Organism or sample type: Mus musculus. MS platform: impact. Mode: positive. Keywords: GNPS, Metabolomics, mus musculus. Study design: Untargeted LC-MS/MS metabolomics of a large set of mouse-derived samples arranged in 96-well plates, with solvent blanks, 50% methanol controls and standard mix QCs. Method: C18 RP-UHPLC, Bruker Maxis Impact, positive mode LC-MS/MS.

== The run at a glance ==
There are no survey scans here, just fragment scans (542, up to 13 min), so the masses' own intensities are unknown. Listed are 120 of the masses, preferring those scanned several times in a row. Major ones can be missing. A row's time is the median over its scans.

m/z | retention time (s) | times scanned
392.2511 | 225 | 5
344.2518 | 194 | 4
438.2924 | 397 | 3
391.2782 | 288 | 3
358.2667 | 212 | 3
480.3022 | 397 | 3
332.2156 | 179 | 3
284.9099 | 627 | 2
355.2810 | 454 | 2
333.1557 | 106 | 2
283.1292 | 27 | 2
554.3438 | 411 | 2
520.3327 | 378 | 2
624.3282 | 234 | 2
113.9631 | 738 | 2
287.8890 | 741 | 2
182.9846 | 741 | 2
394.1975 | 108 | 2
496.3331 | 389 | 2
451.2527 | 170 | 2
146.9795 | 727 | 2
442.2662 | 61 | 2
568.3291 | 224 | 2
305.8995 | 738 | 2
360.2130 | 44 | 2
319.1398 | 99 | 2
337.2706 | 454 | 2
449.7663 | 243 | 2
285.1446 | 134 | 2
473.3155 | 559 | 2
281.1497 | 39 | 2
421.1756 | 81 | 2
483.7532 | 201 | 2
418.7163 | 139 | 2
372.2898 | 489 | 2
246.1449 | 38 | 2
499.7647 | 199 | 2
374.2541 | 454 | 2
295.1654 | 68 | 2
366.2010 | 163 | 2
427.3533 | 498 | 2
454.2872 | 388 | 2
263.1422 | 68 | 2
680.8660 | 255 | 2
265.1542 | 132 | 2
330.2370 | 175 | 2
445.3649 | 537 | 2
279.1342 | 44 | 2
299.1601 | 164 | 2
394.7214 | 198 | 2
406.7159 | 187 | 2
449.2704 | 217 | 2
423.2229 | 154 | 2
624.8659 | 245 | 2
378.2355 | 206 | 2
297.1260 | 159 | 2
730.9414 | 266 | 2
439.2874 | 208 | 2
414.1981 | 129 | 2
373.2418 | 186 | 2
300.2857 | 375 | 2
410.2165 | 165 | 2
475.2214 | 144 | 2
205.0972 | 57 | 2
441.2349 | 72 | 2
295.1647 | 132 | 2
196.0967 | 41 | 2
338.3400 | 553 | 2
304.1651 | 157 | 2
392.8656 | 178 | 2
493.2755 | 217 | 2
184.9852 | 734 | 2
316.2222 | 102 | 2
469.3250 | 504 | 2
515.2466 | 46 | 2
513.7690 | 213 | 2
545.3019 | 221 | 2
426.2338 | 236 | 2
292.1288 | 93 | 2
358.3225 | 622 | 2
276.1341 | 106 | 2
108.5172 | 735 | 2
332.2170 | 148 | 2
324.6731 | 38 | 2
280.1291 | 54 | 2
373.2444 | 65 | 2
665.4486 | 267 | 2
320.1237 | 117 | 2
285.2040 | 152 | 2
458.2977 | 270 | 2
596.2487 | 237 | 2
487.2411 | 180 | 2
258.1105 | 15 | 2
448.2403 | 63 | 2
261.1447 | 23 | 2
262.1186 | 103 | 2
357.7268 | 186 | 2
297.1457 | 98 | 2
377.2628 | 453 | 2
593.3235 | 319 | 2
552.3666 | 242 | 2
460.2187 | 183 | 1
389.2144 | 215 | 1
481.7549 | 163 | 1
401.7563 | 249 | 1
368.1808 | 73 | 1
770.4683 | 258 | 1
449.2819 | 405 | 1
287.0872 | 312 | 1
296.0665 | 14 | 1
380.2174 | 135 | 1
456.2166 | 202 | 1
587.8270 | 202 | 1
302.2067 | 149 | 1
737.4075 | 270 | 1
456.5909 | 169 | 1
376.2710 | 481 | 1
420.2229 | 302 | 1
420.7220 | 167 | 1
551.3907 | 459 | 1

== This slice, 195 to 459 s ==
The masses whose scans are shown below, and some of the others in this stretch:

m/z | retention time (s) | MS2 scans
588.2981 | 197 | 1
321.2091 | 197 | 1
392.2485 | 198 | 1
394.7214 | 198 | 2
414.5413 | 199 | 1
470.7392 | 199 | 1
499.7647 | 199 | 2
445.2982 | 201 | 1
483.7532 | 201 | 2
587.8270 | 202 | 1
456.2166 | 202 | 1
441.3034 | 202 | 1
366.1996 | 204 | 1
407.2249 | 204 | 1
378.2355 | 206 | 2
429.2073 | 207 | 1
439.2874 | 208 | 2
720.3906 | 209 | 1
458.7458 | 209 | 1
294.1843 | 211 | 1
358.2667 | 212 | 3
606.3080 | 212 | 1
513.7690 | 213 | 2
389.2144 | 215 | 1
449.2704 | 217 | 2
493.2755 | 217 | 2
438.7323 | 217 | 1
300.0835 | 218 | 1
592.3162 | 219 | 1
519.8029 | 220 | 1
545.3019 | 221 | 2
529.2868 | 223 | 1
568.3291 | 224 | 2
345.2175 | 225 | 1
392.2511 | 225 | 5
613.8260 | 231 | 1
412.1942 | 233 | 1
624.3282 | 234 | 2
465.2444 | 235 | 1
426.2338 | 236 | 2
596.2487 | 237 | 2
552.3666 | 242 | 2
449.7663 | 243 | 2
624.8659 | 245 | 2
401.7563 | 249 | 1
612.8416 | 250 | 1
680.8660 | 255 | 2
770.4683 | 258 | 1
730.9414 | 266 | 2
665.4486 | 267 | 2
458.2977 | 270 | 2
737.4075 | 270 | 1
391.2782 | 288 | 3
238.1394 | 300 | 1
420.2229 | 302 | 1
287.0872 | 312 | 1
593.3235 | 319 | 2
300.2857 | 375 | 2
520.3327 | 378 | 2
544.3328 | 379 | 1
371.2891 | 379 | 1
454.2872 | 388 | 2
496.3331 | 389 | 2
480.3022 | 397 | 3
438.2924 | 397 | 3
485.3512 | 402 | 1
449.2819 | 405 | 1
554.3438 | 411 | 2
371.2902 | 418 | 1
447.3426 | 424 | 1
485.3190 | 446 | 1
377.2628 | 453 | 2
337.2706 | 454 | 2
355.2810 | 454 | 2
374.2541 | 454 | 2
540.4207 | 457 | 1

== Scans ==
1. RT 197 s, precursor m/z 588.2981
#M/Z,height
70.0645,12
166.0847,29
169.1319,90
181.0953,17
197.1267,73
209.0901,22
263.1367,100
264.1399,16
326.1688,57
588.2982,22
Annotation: Tentatively CC(C)C(NC(=O)C1CCCN1)C(=O)NC(CCC(=O)O)C(=O)N1CCCC1C(=O)NC(Cc1ccccc1)C(=O)O or a related isomer (C29H41N5O8, [M+H]+). A better scan would help confirm this. Confidence 0.63.
Annotated peaks:
  m/z 588.2982 precursor
  m/z 326.1688 C15H24N3O5+
  m/z 263.1367 C14H19N2O3+
  m/z 209.0901 C10H13N2O3+
  m/z 197.1267 C10H17N2O2+
  m/z 181.0953 C9H13N2O2+
  m/z 169.1319 C9H17N2O+
  m/z 166.0847 C9H12NO2+
  m/z 70.0645 C4H8N+

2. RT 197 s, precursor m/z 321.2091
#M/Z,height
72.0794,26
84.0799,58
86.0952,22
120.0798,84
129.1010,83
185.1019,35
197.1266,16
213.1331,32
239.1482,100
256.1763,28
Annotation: Small ions: 86.0952 C5H12N+, 84.0799 C5H10N+, 72.0794 C4H10N+. No formula scored well. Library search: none.

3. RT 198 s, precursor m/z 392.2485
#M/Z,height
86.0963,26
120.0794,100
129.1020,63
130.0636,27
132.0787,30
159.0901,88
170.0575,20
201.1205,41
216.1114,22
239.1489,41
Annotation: Small ions: 86.0963 C5H12N+. No formula scored well. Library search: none.

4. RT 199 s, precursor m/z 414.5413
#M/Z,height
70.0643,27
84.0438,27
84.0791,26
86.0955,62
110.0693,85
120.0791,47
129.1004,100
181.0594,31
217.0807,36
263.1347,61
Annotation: Small ions: 86.0955 C5H12N+, 84.0791 C5H10N+, 70.0643 C4H8N+. No formula scored well. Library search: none.

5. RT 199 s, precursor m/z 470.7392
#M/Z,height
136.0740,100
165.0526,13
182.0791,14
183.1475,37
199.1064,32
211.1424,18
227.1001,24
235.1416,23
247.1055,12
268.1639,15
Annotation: No formula scored well. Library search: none.

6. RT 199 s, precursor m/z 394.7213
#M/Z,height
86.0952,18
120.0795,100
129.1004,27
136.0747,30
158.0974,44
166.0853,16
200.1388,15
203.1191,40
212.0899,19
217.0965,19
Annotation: Small ions: 86.0952 C5H12N+. No formula scored well. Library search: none.

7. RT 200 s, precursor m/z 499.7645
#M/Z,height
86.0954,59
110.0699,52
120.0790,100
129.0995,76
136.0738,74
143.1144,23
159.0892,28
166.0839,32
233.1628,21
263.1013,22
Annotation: Small ions: 86.0954 C5H12N+. No formula scored well. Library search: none.

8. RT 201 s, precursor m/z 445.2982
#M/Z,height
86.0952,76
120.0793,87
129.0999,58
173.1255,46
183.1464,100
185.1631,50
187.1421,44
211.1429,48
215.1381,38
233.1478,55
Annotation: C21H41N4O6+; most likely C21H40N4O6 as [M+H]+. No structure assigned. Confidence 0.86.
Annotated peaks:
  m/z 233.1478 C10H21N2O4+
  m/z 215.1381 C10H19N2O3+
  m/z 211.1429 C11H19N2O2+
  m/z 187.1421 C9H19N2O2+
  m/z 185.1631 C10H21N2O+
  m/z 86.0952 C5H12N+

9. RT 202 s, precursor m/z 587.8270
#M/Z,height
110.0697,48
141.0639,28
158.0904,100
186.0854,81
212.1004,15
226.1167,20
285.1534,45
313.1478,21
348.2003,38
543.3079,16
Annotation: No formula scored well. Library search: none.

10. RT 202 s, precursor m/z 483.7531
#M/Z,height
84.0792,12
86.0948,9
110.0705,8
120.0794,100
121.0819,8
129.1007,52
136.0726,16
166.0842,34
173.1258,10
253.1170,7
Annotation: Small ions: 86.0948 C5H12N+, 84.0792 C5H10N+. No formula scored well. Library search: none.

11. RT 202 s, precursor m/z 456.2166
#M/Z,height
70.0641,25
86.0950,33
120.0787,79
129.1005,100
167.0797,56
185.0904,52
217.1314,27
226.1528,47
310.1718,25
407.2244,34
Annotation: Small ions: 86.0950 C5H12N+, 70.0641 C4H8N+. No formula scored well. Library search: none.

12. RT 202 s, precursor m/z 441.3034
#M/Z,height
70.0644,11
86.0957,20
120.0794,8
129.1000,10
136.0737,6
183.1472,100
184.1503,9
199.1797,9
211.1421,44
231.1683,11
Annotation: C22H41N4O5+; most likely C22H40N4O5 as [M+H]+. No structure assigned. A better scan would help confirm this. Confidence 0.86.
Annotated peaks:
  m/z 231.1683 C11H23N2O3+
  m/z 211.1421 C11H19N2O2+
  m/z 199.1797 C11H23N2O+
  m/z 183.1472 C10H19N2O+
  m/z 86.0957 C5H12N+
  m/z 70.0644 C4H8N+

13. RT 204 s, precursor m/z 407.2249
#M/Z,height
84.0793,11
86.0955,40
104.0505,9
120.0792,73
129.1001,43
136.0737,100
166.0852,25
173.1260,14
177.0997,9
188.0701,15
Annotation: Small ions: 86.0955 C5H12N+, 84.0793 C5H10N+. No formula scored well. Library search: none.

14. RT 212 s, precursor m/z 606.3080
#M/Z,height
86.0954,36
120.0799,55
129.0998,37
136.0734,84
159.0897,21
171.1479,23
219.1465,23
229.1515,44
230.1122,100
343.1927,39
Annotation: Small ions: 86.0954 C5H12N+. No formula scored well. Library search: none.

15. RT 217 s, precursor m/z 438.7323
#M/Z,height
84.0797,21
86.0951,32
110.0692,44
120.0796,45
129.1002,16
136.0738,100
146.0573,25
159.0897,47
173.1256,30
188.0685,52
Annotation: Small ions: 86.0951 C5H12N+, 84.0797 C5H10N+. No formula scored well. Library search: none.

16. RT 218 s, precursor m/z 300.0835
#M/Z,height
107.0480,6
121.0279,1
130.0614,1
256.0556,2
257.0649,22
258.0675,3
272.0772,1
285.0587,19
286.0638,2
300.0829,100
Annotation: C16H14NO5+; most likely C16H13NO5 as [M+H]+. No structure assigned. A better scan would help confirm this. Confidence 0.83.
Annotated peaks:
  m/z 300.0829 precursor
  m/z 121.0279 C7H5O2+ loss of C9H9NO3
  m/z 107.0480 C7H7O+ loss of C9H7NO4

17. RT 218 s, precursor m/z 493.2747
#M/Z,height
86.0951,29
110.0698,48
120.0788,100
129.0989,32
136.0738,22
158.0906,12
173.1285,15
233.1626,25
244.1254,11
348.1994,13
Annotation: Small ions: 86.0951 C5H12N+. No formula scored well. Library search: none.

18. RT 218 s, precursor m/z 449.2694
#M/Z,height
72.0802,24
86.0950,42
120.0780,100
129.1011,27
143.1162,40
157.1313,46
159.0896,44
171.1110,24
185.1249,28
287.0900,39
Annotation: Small ions: 86.0950 C5H12N+, 72.0802 C4H10N+. No formula scored well. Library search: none.

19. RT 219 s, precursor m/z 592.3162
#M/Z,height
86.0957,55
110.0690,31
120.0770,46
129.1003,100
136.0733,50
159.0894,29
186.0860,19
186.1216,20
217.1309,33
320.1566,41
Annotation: Small ions: 86.0957 C5H12N+. No formula scored well. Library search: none.

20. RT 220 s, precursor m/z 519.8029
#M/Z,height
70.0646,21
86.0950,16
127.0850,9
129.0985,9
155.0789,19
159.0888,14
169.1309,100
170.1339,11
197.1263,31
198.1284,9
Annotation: Small ions: 86.0950 C5H12N+, 70.0646 C4H8N+. No formula scored well. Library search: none.

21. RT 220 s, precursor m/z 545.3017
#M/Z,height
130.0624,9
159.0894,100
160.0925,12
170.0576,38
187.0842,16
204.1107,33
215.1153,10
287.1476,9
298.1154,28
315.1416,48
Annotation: No formula scored well. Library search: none.

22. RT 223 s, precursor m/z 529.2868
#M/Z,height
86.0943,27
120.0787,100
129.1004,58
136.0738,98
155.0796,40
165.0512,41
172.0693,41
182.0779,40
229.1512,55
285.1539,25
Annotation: Small ions: 172.0693 C6H10N3O3+. No formula scored well. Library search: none.

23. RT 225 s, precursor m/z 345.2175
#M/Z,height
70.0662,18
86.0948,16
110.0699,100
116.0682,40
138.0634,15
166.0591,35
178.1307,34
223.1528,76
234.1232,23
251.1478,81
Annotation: Reads as magnesium adduct ion (MgC13H34N2O5Na+). Confidence 0.51.

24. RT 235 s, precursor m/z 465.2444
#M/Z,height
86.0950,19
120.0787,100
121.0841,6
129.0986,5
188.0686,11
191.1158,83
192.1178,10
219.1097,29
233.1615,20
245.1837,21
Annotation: Small ions: 86.0950 C5H12N+. Candidate ion formulas, none certain: C20H37N2O10+ 0.15. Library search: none.

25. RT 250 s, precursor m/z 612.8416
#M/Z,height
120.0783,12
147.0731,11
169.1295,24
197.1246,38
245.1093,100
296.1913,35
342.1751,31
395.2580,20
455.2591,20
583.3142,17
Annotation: No formula scored well. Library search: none.

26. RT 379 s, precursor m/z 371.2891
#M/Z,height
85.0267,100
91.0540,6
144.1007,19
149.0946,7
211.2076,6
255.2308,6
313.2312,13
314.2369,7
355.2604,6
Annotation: Candidate ion formulas, none certain: C20H39N2O4+ 0.71. If right, neutral C20H38N2O4, [M+H]+. Assuming C20H39N2O4+: fragments: 355.2604 C19H35N2O4+, 255.2308 C16H31O2+, 149.0946 C10H13O+, 144.1007 C7H14NO2+, 91.0540 C7H7+, 85.0267 C4H5O2+. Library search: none.

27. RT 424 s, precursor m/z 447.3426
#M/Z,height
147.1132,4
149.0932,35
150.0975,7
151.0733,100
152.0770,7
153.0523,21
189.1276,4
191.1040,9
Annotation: Ion formula probably C28H47O4+. A better scan would help confirm this. Confidence 0.69.
Annotated peaks:
  m/z 191.1040 C12H15O2+
  m/z 189.1276 C13H17O+
  m/z 153.0523 C8H9O3+
  m/z 151.0733 C9H11O2+
Structure candidates for C28H46O4 [M+H]+, most likely first:
  13'-Carboxy-gamma-tocopherol, Cc1c(O)cc2c(c1C)OC(C)(CCCC(C)CCCC(C)CCCC(C)C(=O)O)CC2 (0.29)
  COc1cc(C)c2c(c1)CCC(C)(CCCC(C)CCCC(C)CCCC(C)C(=O)O)O2 (0.03)
  other (0.68)

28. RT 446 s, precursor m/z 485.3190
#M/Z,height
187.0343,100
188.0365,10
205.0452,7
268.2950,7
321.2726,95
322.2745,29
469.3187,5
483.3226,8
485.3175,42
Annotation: Ion formula probably C28H46NaO5+. This ion alone may not settle the call. Confidence 0.77.
Annotated peaks:
  m/z 485.3175 precursor
  m/z 321.2726 C19H38NaO2+ loss of C9H8O3
  m/z 205.0452 C9H10NaO4+
  m/z 187.0343 C9H8NaO3+

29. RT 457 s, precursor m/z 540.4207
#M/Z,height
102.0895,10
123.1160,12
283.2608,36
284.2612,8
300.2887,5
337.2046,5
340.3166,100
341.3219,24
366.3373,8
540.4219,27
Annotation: C31H58NO6+; most likely C31H57NO6 as [M+H]+. No structure assigned. Confidence 0.81. Likely class: Fatty Acyls.
Annotated peaks:
  m/z 540.4219 precursor
  m/z 366.3373 C23H44NO2+ loss of C8H14O4
  m/z 340.3166 C21H42NO2+
  m/z 300.2887 C18H38NO2+
  m/z 283.2608 C18H35O2+
  m/z 123.1160 C9H15+
  m/z 102.0895 C5H12NO+
Structure candidates for C31H57NO6 [M+H]+, most likely first:
  CCCCCCCCCCCCCCCC(=O)OCCN1C(C)(C)CC(OC(=O)CCC(=O)O)CC1(C)C (in silico) (0.23)
  other (0.77)

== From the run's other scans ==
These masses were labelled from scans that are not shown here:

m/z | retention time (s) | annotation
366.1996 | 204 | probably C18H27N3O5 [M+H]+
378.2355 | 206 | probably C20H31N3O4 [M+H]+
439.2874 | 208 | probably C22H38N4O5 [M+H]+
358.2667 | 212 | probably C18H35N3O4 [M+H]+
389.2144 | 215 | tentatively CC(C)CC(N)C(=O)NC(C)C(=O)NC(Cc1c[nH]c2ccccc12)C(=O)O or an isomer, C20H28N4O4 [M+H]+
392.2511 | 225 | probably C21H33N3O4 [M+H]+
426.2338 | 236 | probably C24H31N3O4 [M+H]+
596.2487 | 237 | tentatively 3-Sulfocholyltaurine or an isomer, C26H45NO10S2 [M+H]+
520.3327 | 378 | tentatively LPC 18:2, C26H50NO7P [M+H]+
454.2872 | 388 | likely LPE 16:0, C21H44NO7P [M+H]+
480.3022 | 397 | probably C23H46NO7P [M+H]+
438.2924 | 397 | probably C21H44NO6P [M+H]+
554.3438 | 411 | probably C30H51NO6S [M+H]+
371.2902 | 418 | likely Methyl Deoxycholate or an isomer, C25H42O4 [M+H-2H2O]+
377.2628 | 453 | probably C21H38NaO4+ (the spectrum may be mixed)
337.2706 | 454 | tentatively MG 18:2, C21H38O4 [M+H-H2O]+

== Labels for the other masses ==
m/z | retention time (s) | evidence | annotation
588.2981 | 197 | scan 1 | tentatively CC(C)C(NC(=O)C1CCCN1)C(=O)NC(CCC(=O)O)C(=O)N1CCCC1C(=O)NC(Cc1ccccc1)C(=O)O or an isomer, C29H41N5O8 [M+H]+
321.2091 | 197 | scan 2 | unassigned
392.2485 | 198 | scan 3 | unassigned
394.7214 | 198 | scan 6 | unassigned
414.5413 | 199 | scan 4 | unassigned
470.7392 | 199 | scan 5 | unassigned
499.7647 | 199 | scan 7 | unassigned
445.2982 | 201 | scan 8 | probably C21H40N4O6 [M+H]+
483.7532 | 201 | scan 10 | unassigned
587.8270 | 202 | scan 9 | unassigned
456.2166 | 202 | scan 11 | unassigned
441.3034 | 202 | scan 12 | probably C22H40N4O5 [M+H]+
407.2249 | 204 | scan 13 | unassigned
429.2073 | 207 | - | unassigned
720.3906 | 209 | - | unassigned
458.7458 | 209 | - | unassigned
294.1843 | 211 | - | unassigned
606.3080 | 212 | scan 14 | unassigned
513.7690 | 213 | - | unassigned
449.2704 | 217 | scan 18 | unassigned
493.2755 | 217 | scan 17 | unassigned
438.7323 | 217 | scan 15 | unassigned
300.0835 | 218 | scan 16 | probably C16H13NO5 [M+H]+
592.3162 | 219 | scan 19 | unassigned
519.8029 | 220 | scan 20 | unassigned
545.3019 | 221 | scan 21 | unassigned
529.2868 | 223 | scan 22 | unassigned
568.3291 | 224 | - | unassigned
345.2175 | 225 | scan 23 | probably a magnesium adduct ion
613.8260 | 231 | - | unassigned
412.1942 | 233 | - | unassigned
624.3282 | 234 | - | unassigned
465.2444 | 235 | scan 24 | unassigned
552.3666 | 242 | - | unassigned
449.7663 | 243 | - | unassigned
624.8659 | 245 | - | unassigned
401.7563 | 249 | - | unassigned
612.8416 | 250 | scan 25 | unassigned
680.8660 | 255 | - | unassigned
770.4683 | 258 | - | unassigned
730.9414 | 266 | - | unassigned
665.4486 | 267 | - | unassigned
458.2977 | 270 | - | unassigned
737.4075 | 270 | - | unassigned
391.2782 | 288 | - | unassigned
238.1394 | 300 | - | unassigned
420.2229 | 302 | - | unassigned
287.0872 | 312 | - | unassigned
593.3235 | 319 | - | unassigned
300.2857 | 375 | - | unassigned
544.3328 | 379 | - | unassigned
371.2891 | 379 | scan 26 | unassigned
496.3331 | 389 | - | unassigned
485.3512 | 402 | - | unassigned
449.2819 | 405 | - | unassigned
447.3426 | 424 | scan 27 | tentatively C28H47O4+
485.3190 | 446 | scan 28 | tentatively C28H46NaO5+
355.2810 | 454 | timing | probably [M+H]+ of the molecule that gives 337.2706 (tentatively MG 18:2)
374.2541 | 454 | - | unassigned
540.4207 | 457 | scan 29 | probably C31H57NO6 [M+H]+

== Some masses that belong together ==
- At 454 s, 2 masses probably come from one molecule, tentatively MG 18:2 (C21H38O4): 337.2706 [M+H-H2O]+ and 355.2810 [M+H]+.